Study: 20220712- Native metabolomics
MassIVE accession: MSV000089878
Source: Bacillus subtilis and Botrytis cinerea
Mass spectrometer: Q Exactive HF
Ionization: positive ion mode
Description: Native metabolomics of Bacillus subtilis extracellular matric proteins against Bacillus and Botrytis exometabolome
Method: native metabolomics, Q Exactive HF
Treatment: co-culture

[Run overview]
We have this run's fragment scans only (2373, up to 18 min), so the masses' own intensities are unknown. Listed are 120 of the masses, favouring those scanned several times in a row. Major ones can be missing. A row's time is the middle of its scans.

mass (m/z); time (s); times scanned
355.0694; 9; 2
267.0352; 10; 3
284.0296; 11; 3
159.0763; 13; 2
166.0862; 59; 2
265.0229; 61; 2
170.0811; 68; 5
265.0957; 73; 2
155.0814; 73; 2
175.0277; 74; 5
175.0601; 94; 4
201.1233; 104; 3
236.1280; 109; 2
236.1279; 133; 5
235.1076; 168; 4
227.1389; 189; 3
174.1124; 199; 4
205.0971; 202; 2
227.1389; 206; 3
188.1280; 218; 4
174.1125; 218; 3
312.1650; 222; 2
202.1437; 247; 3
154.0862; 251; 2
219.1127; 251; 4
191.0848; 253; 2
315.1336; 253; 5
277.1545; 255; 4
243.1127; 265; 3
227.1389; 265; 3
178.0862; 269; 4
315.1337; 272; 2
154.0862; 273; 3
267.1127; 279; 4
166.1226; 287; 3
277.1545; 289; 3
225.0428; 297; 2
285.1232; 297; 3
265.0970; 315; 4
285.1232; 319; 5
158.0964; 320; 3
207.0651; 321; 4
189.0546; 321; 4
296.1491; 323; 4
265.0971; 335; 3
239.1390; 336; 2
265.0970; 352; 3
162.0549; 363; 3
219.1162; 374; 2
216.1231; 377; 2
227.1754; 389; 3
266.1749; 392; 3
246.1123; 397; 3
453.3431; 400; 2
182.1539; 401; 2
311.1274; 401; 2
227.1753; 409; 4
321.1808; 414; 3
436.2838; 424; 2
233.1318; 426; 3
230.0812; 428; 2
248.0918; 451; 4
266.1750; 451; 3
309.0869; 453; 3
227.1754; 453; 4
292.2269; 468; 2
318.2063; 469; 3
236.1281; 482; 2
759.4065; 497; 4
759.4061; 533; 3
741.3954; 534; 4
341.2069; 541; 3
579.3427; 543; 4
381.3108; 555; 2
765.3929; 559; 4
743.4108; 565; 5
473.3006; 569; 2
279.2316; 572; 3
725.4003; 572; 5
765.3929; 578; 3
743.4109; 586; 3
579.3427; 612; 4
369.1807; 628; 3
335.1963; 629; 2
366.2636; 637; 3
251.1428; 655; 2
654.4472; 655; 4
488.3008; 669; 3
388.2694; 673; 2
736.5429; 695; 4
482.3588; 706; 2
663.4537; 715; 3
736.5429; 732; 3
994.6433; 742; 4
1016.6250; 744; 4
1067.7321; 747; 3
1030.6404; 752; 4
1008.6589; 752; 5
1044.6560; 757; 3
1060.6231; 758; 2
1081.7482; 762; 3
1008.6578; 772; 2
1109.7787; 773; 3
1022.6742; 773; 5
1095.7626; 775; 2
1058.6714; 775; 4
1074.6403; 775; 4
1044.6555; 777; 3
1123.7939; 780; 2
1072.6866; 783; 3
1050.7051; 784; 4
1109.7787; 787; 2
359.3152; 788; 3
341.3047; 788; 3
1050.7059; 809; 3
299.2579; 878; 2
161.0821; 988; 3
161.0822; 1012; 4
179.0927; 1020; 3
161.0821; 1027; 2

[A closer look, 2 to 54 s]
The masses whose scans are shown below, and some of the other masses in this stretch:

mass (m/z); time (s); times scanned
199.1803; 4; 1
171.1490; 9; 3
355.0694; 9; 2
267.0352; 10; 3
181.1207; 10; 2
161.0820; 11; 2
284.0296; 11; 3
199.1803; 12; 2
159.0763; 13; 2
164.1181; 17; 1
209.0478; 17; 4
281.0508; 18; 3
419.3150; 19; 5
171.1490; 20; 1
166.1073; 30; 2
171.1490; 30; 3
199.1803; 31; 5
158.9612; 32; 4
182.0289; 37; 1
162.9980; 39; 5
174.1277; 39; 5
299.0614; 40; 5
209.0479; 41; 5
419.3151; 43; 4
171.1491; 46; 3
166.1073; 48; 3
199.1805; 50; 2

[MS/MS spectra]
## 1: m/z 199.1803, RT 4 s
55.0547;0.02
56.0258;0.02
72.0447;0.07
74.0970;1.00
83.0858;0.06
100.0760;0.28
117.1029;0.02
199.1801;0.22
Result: C11H23N2O+; most likely C11H22N2O as [M+H]+. No structure assigned. Likely class: Organic carbonic acids and derivatives.
Ranked candidates for C11H22N2O [M+H]+:
- 3-cyclohexyl-1,1-diethylurea, CCN(CC)C(=O)NC1CCCCC1, p=20%
- none of these, p=80%
Fragment ions:
- m/z 199.1801 C11H23N2O+ precursor
- m/z 100.0760 C5H10NO+ (loss of C6H13N)
- m/z 83.0858 C6H11+ (loss of C5H12N2O)
- m/z 74.0970 C4H12N+ (loss of C7H11NO)
- m/z 72.0447 C3H6NO+ (loss of C8H17N)

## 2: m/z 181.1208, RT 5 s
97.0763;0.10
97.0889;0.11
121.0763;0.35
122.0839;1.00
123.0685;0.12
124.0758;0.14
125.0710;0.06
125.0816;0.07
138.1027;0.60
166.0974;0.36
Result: Fragments with one fitting formula: 166.0974 C8H12N3O+, 138.1027 C7H12N3+, 125.0710 C6H9N2O+, 124.0758 C7H10NO+, 121.0763 C7H9N2+. No formula scored well. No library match.

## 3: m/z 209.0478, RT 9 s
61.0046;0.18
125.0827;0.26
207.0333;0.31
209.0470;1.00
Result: Likely siloxane background ion. A better scan would help confirm this.

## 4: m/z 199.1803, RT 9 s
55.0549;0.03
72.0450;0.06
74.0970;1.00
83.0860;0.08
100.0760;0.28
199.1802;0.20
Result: C11H23N2O+; most likely C11H22N2O as [M+H]+. No structure assigned. Likely class: Organic carbonic acids and derivatives.
Ranked candidates for C11H22N2O [M+H]+:
- 3-cyclohexyl-1,1-diethylurea, CCN(CC)C(=O)NC1CCCCC1, p=20%
- none of these, p=80%
Fragment ions:
- m/z 199.1802 C11H23N2O+ precursor
- m/z 100.0760 C5H10NO+ (loss of C6H13N)
- m/z 83.0860 C6H11+ (loss of C5H12N2O)
- m/z 74.0970 C4H12N+ (loss of C7H11NO)
- m/z 72.0450 C3H6NO+ (loss of C8H17N)

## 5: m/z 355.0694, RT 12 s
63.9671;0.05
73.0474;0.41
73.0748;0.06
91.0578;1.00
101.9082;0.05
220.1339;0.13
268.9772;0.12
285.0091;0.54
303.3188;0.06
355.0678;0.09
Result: Likely siloxane background ion.

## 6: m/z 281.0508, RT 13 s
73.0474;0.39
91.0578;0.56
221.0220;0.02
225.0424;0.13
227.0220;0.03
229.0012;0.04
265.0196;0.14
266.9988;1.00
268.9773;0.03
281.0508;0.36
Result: Likely siloxane background ion.

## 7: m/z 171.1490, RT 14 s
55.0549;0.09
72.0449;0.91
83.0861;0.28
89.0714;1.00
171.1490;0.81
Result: C9H19N2O+; most likely C9H18N2O as [M+H]+. No structure assigned.
Ranked candidates for C9H18N2O [M+H]+:
- 3-Cyclohexyl-1,1-dimethylurea, CN(C)C(=O)NC1CCCCC1, p=28%
- none of these, p=72%
Fragment ions:
- m/z 171.1490 C9H19N2O+ precursor
- m/z 89.0714 C3H9N2O+ (loss of C6H10)
- m/z 83.0861 C6H11+ (loss of C3H8N2O)
- m/z 72.0449 C3H6NO+ (loss of C6H13N)
- m/z 55.0549 C4H7+ (loss of C5H12N2O)

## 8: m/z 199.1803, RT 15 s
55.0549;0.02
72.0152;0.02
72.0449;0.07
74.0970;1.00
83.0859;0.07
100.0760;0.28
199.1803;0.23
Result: C11H23N2O+; most likely C11H22N2O as [M+H]+. No structure assigned. Likely class: Organic carbonic acids and derivatives.
Ranked candidates for C11H22N2O [M+H]+:
- 3-cyclohexyl-1,1-diethylurea, CCN(CC)C(=O)NC1CCCCC1, p=20%
- none of these, p=80%
Fragment ions:
- m/z 199.1803 C11H23N2O+ precursor
- m/z 100.0760 C5H10NO+ (loss of C6H13N)
- m/z 83.0859 C6H11+ (loss of C5H12N2O)
- m/z 74.0970 C4H12N+ (loss of C7H11NO)
- m/z 72.0449 C3H6NO+ (loss of C8H17N)

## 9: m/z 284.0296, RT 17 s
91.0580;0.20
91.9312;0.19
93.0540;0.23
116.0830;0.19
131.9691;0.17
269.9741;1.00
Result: Likely inorganic or metal-containing ion. A better scan would help confirm this.

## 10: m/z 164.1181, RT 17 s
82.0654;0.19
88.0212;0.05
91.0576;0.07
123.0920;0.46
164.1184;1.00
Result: The ion is C9H14N3+.
Fragment ions:
- m/z 164.1184 C9H14N3+ precursor
- m/z 123.0920 C7H11N2+ (loss of C2H3N)
- m/z 82.0654 C5H8N+ (loss of C4H6N2)

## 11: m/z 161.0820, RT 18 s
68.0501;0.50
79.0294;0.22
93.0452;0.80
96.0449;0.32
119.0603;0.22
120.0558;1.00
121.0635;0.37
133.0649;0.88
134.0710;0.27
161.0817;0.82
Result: The ion is C8H9N4+.
Fragment ions:
- m/z 161.0817 C8H9N4+ precursor
- m/z 121.0635 C6H7N3+•
- m/z 120.0558 C6H6N3+ (loss of C2H3N)
- m/z 119.0603 C7H7N2+ (loss of CH2N2)
- m/z 93.0452 C5H5N2+ (loss of C3H4N2)
- m/z 79.0294 C4H3N2+ (loss of C4H6N2)
- m/z 68.0501 C4H6N+ (loss of C4H3N3)

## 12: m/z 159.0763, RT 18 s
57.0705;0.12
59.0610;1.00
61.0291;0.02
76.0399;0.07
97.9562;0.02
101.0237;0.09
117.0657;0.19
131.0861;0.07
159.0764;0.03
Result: The ion is C6H11N2O3+.
Fragment ions:
- m/z 159.0764 C6H11N2O3+ precursor
- m/z 117.0657 C4H9N2O2+ (loss of C2H2O)
- m/z 101.0237 C4H5O3+ (loss of C2H6N2)
- m/z 76.0399 C2H6NO2+ (loss of C4H5NO)
- m/z 59.0610 C2H7N2+ (loss of C4H4O3)
- m/z 57.0705 C4H9+ (loss of C2H2N2O3)

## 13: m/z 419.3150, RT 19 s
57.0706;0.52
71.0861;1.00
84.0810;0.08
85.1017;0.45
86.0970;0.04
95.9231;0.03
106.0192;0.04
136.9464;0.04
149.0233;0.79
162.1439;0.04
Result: Fragments with one fitting formula: 149.0233 C8H5O3+, 85.1017 C6H13+, 84.0810 C5H10N+, 71.0861 C5H11+. Commonly read as 149.0233 (phthalate), though other structures fit. No formula scored well. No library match.

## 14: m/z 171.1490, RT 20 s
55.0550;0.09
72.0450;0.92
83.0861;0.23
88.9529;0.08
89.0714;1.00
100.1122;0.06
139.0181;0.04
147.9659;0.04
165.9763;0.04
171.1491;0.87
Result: C9H19N2O+; most likely C9H18N2O as [M+H]+. No structure assigned.
Ranked candidates for C9H18N2O [M+H]+:
- 3-Cyclohexyl-1,1-dimethylurea, CN(C)C(=O)NC1CCCCC1, p=28%
- none of these, p=72%
Fragment ions:
- m/z 171.1491 C9H19N2O+ precursor
- m/z 100.1122 C6H14N+ (loss of C3H5NO)
- m/z 89.0714 C3H9N2O+ (loss of C6H10)
- m/z 83.0861 C6H11+ (loss of C3H8N2O)
- m/z 72.0450 C3H6NO+ (loss of C6H13N)
- m/z 55.0550 C4H7+ (loss of C5H12N2O)

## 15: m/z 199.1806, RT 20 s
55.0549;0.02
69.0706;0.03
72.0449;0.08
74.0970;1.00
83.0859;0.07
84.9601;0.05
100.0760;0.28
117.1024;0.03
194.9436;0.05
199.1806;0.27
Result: C11H23N2O+; most likely C11H22N2O as [M+H]+. No structure assigned. Likely class: Organic carbonic acids and derivatives.
Ranked candidates for C11H22N2O [M+H]+:
- 3-cyclohexyl-1,1-diethylurea, CCN(CC)C(=O)NC1CCCCC1, p=20%
- none of these, p=80%
Fragment ions:
- m/z 199.1806 C11H23N2O+ precursor
- m/z 100.0760 C5H10NO+ (loss of C6H13N)
- m/z 83.0859 C6H11+ (loss of C5H12N2O)
- m/z 74.0970 C4H12N+ (loss of C7H11NO)
- m/z 72.0449 C3H6NO+ (loss of C8H17N)

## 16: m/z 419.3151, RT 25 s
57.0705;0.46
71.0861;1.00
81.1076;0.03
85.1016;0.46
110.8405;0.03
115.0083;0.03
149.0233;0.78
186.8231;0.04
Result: Ion C26H43O4+; neutral C26H42O4, RDBE 6; structure open.
Fragment ions:
- m/z 149.0233 C8H5O3+
- m/z 85.1016 C6H13+
- m/z 71.0861 C5H11+
- m/z 57.0705 C4H9+

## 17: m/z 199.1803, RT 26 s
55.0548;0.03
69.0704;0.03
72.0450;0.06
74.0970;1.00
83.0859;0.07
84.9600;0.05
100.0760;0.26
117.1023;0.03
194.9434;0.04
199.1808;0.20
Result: C11H23N2O+; most likely C11H22N2O as [M+H]+. No structure assigned. Likely class: Organic carbonic acids and derivatives.
Ranked candidates for C11H22N2O [M+H]+:
- 3-cyclohexyl-1,1-diethylurea, CCN(CC)C(=O)NC1CCCCC1, p=20%
- none of these, p=80%
Fragment ions:
- m/z 199.1808 C11H23N2O+ precursor
- m/z 100.0760 C5H10NO+ (loss of C6H13N)
- m/z 83.0859 C6H11+ (loss of C5H12N2O)
- m/z 74.0970 C4H12N+ (loss of C7H11NO)
- m/z 72.0450 C3H6NO+ (loss of C8H17N)

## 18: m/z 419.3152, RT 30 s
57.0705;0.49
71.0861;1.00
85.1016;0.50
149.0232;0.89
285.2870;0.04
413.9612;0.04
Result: Formula C26H42O4 ([M+H]+), rings plus double bonds: 6. No structure assigned.
Fragment ions:
- m/z 149.0232 C8H5O3+
- m/z 85.1016 C6H13+
- m/z 71.0861 C5H11+
- m/z 57.0705 C4H9+

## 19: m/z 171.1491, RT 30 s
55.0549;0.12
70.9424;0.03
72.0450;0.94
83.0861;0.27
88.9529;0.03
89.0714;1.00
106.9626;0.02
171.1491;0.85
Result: C9H19N2O+; most likely C9H18N2O as [M+H]+. No structure assigned.
Ranked candidates for C9H18N2O [M+H]+:
- 3-Cyclohexyl-1,1-dimethylurea, CN(C)C(=O)NC1CCCCC1, p=28%
- none of these, p=72%
Fragment ions:
- m/z 171.1491 C9H19N2O+ precursor
- m/z 89.0714 C3H9N2O+ (loss of C6H10)
- m/z 83.0861 C6H11+ (loss of C3H8N2O)
- m/z 72.0450 C3H6NO+ (loss of C6H13N)
- m/z 55.0549 C4H7+ (loss of C5H12N2O)

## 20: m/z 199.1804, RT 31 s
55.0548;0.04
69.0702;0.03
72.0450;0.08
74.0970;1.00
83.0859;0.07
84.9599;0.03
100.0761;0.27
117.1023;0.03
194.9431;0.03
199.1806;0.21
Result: C11H23N2O+; most likely C11H22N2O as [M+H]+. No structure assigned. Likely class: Organic carbonic acids and derivatives.
Ranked candidates for C11H22N2O [M+H]+:
- 3-cyclohexyl-1,1-diethylurea, CCN(CC)C(=O)NC1CCCCC1, p=20%
- none of these, p=80%
Fragment ions:
- m/z 199.1806 C11H23N2O+ precursor
- m/z 100.0761 C5H10NO+ (loss of C6H13N)
- m/z 83.0859 C6H11+ (loss of C5H12N2O)
- m/z 74.0970 C4H12N+ (loss of C7H11NO)
- m/z 72.0450 C3H6NO+ (loss of C8H17N)
- m/z 55.0548 C4H7+ (loss of C7H16N2O)

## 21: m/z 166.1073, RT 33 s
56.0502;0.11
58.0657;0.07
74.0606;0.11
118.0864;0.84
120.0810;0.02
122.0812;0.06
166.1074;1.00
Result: The ion is C6H16NO4+.
Fragment ions:
- m/z 166.1074 C6H16NO4+ precursor
- m/z 122.0812 C4H12NO3+ (loss of C2H4O)
- m/z 118.0864 C5H12NO2+ (loss of CH4O2)
- m/z 74.0606 C3H8NO+ (loss of C3H8O3)
- m/z 58.0657 C3H8N+ (loss of C3H8O4)
- m/z 56.0502 C3H6N+

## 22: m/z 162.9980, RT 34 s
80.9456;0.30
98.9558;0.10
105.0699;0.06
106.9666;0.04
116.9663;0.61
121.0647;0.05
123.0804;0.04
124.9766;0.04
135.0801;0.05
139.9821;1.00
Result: Likely inorganic or metal-containing ion.

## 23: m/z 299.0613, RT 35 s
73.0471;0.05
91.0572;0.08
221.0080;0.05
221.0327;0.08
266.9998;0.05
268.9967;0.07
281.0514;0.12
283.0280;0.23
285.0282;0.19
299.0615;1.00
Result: Likely metal adduct ion.

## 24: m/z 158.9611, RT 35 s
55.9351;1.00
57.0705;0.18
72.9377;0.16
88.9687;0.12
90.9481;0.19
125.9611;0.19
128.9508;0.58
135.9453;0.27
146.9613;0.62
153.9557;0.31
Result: Likely inorganic or metal-containing ion.

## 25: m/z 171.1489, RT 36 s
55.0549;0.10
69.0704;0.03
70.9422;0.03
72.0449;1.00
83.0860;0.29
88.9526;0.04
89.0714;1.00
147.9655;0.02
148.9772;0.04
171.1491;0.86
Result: C9H19N2O+; most likely C9H18N2O as [M+H]+. No structure assigned.
Ranked candidates for C9H18N2O [M+H]+:
- 3-Cyclohexyl-1,1-dimethylurea, CN(C)C(=O)NC1CCCCC1, p=28%
- none of these, p=72%
Fragment ions:
- m/z 171.1491 C9H19N2O+ precursor
- m/z 89.0714 C3H9N2O+ (loss of C6H10)
- m/z 83.0860 C6H11+ (loss of C3H8N2O)
- m/z 72.0449 C3H6NO+ (loss of C6H13N)
- m/z 55.0549 C4H7+ (loss of C5H12N2O)

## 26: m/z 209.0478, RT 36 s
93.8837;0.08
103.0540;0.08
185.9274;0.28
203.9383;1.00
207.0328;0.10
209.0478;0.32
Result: Likely inorganic or metal-containing ion.

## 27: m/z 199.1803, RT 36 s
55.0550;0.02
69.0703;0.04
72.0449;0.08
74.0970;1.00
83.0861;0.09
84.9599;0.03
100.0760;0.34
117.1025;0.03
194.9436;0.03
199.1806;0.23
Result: C11H23N2O+; most likely C11H22N2O as [M+H]+. No structure assigned. Likely class: Organic carbonic acids and derivatives.
Ranked candidates for C11H22N2O [M+H]+:
- 3-cyclohexyl-1,1-diethylurea, CCN(CC)C(=O)NC1CCCCC1, p=20%
- none of these, p=80%
Fragment ions:
- m/z 199.1806 C11H23N2O+ precursor
- m/z 100.0760 C5H10NO+ (loss of C6H13N)
- m/z 83.0861 C6H11+ (loss of C5H12N2O)
- m/z 74.0970 C4H12N+ (loss of C7H11NO)
- m/z 72.0449 C3H6NO+ (loss of C8H17N)

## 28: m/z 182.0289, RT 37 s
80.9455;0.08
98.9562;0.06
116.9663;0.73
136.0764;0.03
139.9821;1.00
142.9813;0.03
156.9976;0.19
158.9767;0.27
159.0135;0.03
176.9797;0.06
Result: Likely inorganic or metal-containing ion.

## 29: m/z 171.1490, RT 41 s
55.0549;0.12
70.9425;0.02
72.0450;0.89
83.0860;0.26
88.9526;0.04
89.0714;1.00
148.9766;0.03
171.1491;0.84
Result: C9H19N2O+; most likely C9H18N2O as [M+H]+. No structure assigned.
Ranked candidates for C9H18N2O [M+H]+:
- 3-Cyclohexyl-1,1-dimethylurea, CN(C)C(=O)NC1CCCCC1, p=28%
- none of these, p=72%
Fragment ions:
- m/z 171.1491 C9H19N2O+ precursor
- m/z 89.0714 C3H9N2O+ (loss of C6H10)
- m/z 83.0860 C6H11+ (loss of C3H8N2O)
- m/z 72.0450 C3H6NO+ (loss of C6H13N)
- m/z 55.0549 C4H7+ (loss of C5H12N2O)

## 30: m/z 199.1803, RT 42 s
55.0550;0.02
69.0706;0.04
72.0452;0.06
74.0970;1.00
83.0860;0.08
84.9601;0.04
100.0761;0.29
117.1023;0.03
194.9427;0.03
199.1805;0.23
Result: C11H23N2O+; most likely C11H22N2O as [M+H]+. No structure assigned. Likely class: Organic carbonic acids and derivatives.
Ranked candidates for C11H22N2O [M+H]+:
- 3-cyclohexyl-1,1-diethylurea, CCN(CC)C(=O)NC1CCCCC1, p=20%
- none of these, p=80%
Fragment ions:
- m/z 199.1805 C11H23N2O+ precursor
- m/z 100.0761 C5H10NO+ (loss of C6H13N)
- m/z 83.0860 C6H11+ (loss of C5H12N2O)
- m/z 74.0970 C4H12N+ (loss of C7H11NO)
- m/z 72.0452 C3H6NO+ (loss of C8H17N)

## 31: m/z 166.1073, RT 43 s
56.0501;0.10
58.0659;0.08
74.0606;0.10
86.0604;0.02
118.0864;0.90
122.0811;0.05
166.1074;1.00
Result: The ion is C6H16NO4+. Likely class: Organonitrogen compounds.
Fragment ions:
- m/z 166.1074 C6H16NO4+ precursor
- m/z 122.0811 C4H12NO3+ (loss of C2H4O)
- m/z 118.0864 C5H12NO2+ (loss of CH4O2)
- m/z 74.0606 C3H8NO+ (loss of C3H8O3)
- m/z 58.0659 C3H8N+ (loss of C3H8O4)
- m/z 56.0501 C3H6N+

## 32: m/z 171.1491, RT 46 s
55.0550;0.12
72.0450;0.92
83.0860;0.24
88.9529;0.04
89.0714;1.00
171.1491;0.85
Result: C9H19N2O+; most likely C9H18N2O as [M+H]+. No structure assigned.
Ranked candidates for C9H18N2O [M+H]+:
- 3-Cyclohexyl-1,1-dimethylurea, CN(C)C(=O)NC1CCCCC1, p=28%
- none of these, p=72%
Fragment ions:
- m/z 171.1491 C9H19N2O+ precursor
- m/z 89.0714 C3H9N2O+ (loss of C6H10)
- m/z 83.0860 C6H11+ (loss of C3H8N2O)
- m/z 72.0450 C3H6NO+ (loss of C6H13N)
- m/z 55.0550 C4H7+ (loss of C5H12N2O)

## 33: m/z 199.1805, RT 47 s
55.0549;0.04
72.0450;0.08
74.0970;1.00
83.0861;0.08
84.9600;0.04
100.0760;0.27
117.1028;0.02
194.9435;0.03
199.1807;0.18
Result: C11H23N2O+; most likely C11H22N2O as [M+H]+. No structure assigned. Likely class: Organic carbonic acids and derivatives.
Ranked candidates for C11H22N2O [M+H]+:
- 3-cyclohexyl-1,1-diethylurea, CCN(CC)C(=O)NC1CCCCC1, p=20%
- none of these, p=80%
Fragment ions:
- m/z 199.1807 C11H23N2O+ precursor
- m/z 100.0760 C5H10NO+ (loss of C6H13N)
- m/z 83.0861 C6H11+ (loss of C5H12N2O)
- m/z 74.0970 C4H12N+ (loss of C7H11NO)
- m/z 72.0450 C3H6NO+ (loss of C8H17N)

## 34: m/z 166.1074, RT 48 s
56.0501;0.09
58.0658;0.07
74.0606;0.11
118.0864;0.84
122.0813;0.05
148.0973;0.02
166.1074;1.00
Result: The ion is C6H16NO4+. Likely class: Organonitrogen compounds.
Fragment ions:
- m/z 166.1074 C6H16NO4+ precursor
- m/z 122.0813 C4H12NO3+ (loss of C2H4O)
- m/z 118.0864 C5H12NO2+ (loss of CH4O2)
- m/z 74.0606 C3H8NO+ (loss of C3H8O3)
- m/z 58.0658 C3H8N+ (loss of C3H8O4)
- m/z 56.0501 C3H6N+

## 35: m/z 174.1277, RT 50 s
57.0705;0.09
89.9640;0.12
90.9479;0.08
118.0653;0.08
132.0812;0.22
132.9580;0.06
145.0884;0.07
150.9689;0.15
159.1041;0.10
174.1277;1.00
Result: Tentatively 2,2,4-Trimethyl-1,2-dihydroquinoline, CC1=CC(C)(C)Nc2ccccc21 (C12H15N, [M+H]+).

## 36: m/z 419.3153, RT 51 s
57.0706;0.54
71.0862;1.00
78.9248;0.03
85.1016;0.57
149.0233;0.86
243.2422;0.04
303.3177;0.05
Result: Formula candidates: C26H43O4+, score 0.81. Top candidate: [M+H]+ of C26H42O4. If C26H43O4+: fragment formulas: 149.0233 C8H5O3+, 85.1016 C6H13+, 71.0862 C5H11+, 57.0706 C4H9+. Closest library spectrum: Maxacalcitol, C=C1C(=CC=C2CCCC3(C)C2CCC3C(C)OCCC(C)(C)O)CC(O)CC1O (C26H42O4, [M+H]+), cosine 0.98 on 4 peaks; too weak to name it.

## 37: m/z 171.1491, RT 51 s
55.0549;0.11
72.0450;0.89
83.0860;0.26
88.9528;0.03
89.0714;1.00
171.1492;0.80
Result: C9H19N2O+; most likely C9H18N2O as [M+H]+. No structure assigned.
Ranked candidates for C9H18N2O [M+H]+:
- 3-Cyclohexyl-1,1-dimethylurea, CN(C)C(=O)NC1CCCCC1, p=28%
- none of these, p=72%
Fragment ions:
- m/z 171.1492 C9H19N2O+ precursor
- m/z 89.0714 C3H9N2O+ (loss of C6H10)
- m/z 83.0860 C6H11+ (loss of C3H8N2O)
- m/z 72.0450 C3H6NO+ (loss of C6H13N)
- m/z 55.0549 C4H7+ (loss of C5H12N2O)

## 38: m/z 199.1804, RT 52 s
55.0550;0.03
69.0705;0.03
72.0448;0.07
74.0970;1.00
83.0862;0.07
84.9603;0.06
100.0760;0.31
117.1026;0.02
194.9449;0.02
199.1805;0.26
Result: C11H23N2O+; most likely C11H22N2O as [M+H]+. No structure assigned. Likely class: Organic carbonic acids and derivatives.
Ranked candidates for C11H22N2O [M+H]+:
- 3-cyclohexyl-1,1-diethylurea, CCN(CC)C(=O)NC1CCCCC1, p=20%
- none of these, p=80%
Fragment ions:
- m/z 199.1805 C11H23N2O+ precursor
- m/z 100.0760 C5H10NO+ (loss of C6H13N)
- m/z 83.0862 C6H11+ (loss of C5H12N2O)
- m/z 74.0970 C4H12N+ (loss of C7H11NO)
- m/z 72.0448 C3H6NO+ (loss of C8H17N)

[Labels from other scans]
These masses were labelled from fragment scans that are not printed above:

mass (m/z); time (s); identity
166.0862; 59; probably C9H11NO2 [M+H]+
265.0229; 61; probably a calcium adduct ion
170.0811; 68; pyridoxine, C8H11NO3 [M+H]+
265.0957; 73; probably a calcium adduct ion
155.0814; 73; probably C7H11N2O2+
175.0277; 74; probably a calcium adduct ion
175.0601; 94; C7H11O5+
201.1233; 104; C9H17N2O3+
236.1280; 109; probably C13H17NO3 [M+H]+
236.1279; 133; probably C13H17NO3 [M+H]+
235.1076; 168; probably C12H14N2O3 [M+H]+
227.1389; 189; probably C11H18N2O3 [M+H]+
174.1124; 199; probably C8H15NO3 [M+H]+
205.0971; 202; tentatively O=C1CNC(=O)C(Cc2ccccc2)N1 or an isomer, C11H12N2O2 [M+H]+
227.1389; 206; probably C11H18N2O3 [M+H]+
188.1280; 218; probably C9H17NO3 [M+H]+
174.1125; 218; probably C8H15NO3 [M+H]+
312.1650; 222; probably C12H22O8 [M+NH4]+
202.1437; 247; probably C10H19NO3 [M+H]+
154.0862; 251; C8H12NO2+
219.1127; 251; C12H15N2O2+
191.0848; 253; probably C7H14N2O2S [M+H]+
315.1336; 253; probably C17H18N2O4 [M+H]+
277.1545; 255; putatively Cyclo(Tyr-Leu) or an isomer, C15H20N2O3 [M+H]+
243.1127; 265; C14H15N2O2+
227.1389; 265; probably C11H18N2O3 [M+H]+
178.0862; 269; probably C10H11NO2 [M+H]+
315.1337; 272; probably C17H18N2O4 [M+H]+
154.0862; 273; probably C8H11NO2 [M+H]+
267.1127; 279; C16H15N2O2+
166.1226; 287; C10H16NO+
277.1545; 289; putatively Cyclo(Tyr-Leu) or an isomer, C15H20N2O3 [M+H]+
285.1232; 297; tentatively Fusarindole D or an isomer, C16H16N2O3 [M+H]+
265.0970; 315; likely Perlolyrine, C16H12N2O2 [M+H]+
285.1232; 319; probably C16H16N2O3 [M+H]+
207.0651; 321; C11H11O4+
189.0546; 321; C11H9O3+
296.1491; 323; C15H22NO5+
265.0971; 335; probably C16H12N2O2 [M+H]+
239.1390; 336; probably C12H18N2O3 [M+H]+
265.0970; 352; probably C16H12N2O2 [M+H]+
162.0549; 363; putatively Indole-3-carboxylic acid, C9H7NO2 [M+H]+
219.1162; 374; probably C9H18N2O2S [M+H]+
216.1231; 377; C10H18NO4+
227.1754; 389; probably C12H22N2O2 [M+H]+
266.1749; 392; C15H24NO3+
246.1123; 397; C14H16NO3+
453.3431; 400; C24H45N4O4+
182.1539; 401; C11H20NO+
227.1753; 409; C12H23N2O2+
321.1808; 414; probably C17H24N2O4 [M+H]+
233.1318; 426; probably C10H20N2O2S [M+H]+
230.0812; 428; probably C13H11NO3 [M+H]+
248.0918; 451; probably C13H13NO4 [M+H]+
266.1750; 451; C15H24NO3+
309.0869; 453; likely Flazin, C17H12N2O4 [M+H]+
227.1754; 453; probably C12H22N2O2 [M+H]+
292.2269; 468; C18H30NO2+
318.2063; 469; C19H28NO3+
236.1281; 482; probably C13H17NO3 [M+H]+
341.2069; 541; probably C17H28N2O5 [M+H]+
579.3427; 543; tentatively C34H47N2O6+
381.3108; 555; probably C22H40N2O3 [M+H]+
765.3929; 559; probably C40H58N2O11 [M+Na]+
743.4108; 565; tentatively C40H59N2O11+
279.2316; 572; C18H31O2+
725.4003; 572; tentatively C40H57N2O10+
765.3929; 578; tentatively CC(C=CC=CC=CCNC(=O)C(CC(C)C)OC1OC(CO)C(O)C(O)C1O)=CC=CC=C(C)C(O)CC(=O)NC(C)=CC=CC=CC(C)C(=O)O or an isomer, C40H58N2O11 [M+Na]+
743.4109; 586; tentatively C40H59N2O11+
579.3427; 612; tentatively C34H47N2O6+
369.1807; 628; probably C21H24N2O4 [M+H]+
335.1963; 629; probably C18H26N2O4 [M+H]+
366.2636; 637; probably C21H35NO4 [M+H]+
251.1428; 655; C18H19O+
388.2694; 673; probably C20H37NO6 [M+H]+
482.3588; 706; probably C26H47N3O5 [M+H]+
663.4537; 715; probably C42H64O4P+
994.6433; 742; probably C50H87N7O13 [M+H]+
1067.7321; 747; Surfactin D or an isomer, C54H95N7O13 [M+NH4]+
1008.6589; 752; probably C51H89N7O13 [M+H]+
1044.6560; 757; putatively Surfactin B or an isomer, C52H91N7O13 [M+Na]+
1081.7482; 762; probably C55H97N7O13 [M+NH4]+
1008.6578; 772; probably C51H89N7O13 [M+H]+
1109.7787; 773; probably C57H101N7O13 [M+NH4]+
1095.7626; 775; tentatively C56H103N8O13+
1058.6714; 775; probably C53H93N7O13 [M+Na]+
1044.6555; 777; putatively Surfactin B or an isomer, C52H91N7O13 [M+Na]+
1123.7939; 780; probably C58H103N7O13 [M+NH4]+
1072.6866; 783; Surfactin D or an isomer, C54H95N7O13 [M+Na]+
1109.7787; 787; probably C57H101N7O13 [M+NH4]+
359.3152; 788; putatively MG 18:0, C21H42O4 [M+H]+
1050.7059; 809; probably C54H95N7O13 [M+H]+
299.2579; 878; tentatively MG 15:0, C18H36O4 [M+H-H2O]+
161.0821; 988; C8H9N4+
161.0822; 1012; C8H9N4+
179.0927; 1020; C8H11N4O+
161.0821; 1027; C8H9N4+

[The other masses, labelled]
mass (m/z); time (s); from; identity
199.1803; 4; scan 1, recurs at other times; probably C11H22N2O [M+H]+ (perhaps background, or a peak's tail)
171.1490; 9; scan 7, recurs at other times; probably C9H18N2O [M+H]+ (perhaps background, or a peak's tail)
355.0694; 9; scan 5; probably a siloxane background ion
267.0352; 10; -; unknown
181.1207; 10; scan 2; unknown
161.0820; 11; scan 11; C8H9N4+
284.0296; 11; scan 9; probably an inorganic or metal-containing ion
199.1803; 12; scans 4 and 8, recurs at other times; probably C11H22N2O [M+H]+ (perhaps background, or a peak's tail)
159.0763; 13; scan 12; C6H11N2O3+
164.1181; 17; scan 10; C9H14N3+
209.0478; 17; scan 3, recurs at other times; probably a siloxane background ion (perhaps background, or a peak's tail)
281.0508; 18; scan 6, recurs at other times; probably a siloxane background ion (perhaps background, or a peak's tail)
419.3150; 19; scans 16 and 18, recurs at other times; probably C26H42O4 [M+H]+ (perhaps background, or a peak's tail)
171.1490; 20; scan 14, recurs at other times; probably C9H18N2O [M+H]+ (perhaps background, or a peak's tail)
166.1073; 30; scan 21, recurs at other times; C6H16NO4+ (perhaps background, or a peak's tail)
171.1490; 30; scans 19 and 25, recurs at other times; probably C9H18N2O [M+H]+ (perhaps background, or a peak's tail)
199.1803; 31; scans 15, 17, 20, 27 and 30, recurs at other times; probably C11H22N2O [M+H]+ (perhaps background, or a peak's tail)
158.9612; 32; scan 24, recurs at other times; probably an inorganic or metal-containing ion (perhaps background, or a peak's tail)
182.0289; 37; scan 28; probably an inorganic or metal-containing ion
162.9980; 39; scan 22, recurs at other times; probably an inorganic or metal-containing ion (perhaps background, or a peak's tail)
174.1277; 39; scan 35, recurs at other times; tentatively 2,2,4-Trimethyl-1,2-dihydroquinoline, C12H15N [M+H]+, usually a lab contaminant (perhaps background, or a peak's tail)
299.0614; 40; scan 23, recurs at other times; probably a metal adduct ion (perhaps background, or a peak's tail)
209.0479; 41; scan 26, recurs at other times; probably an inorganic or metal-containing ion (perhaps background, or a peak's tail)
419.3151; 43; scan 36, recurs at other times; unknown (perhaps background, or a peak's tail)
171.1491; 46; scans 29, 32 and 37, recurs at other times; probably C9H18N2O [M+H]+ (perhaps background, or a peak's tail)
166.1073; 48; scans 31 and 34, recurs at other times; C6H16NO4+ (perhaps background, or a peak's tail)
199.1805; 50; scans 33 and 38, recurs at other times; probably C11H22N2O [M+H]+ (perhaps background, or a peak's tail)
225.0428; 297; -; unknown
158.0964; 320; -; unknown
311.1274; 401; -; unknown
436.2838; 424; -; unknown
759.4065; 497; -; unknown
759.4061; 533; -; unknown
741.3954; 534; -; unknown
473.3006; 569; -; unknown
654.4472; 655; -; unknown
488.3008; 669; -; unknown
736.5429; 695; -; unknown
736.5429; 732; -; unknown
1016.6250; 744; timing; probably [M+Na]+ of the molecule that gives 994.6433 (C50H87N7O13)
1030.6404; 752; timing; probably [M+Na]+ of the molecule that gives 1008.6589 (C51H89N7O13)
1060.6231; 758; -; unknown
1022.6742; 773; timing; probably [M+H]+ of the molecule that gives 1044.6555 (putatively Surfactin B or an isomer)
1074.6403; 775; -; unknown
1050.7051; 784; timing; probably [M+H]+ of the molecule that gives 1072.6866 (Surfactin D or an isomer)
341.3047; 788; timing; probably [M+H-H2O]+ of the molecule that gives 359.3152 (putatively MG 18:0)

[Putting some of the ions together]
- At 742 s, 2 masses probably come from one molecule, C50H87N7O13: 994.6433 [M+H]+ and 1016.6250 [M+Na]+.
- At 752 s, 2 masses probably come from one molecule, C51H89N7O13: 1008.6589 [M+H]+ and 1030.6404 [M+Na]+.
- At 777 s, 2 masses probably come from one molecule, putatively Surfactin B or an isomer (C52H91N7O13): 1044.6555 [M+Na]+ and 1022.6742 [M+H]+.
- At 783 s, 2 masses probably come from one molecule, Surfactin D or an isomer (C54H95N7O13): 1072.6866 [M+Na]+ and 1050.7051 [M+H]+.
- At 788 s, 2 masses probably come from one molecule, putatively MG 18:0 (C21H42O4): 359.3152 [M+H]+ and 341.3047 [M+H-H2O]+.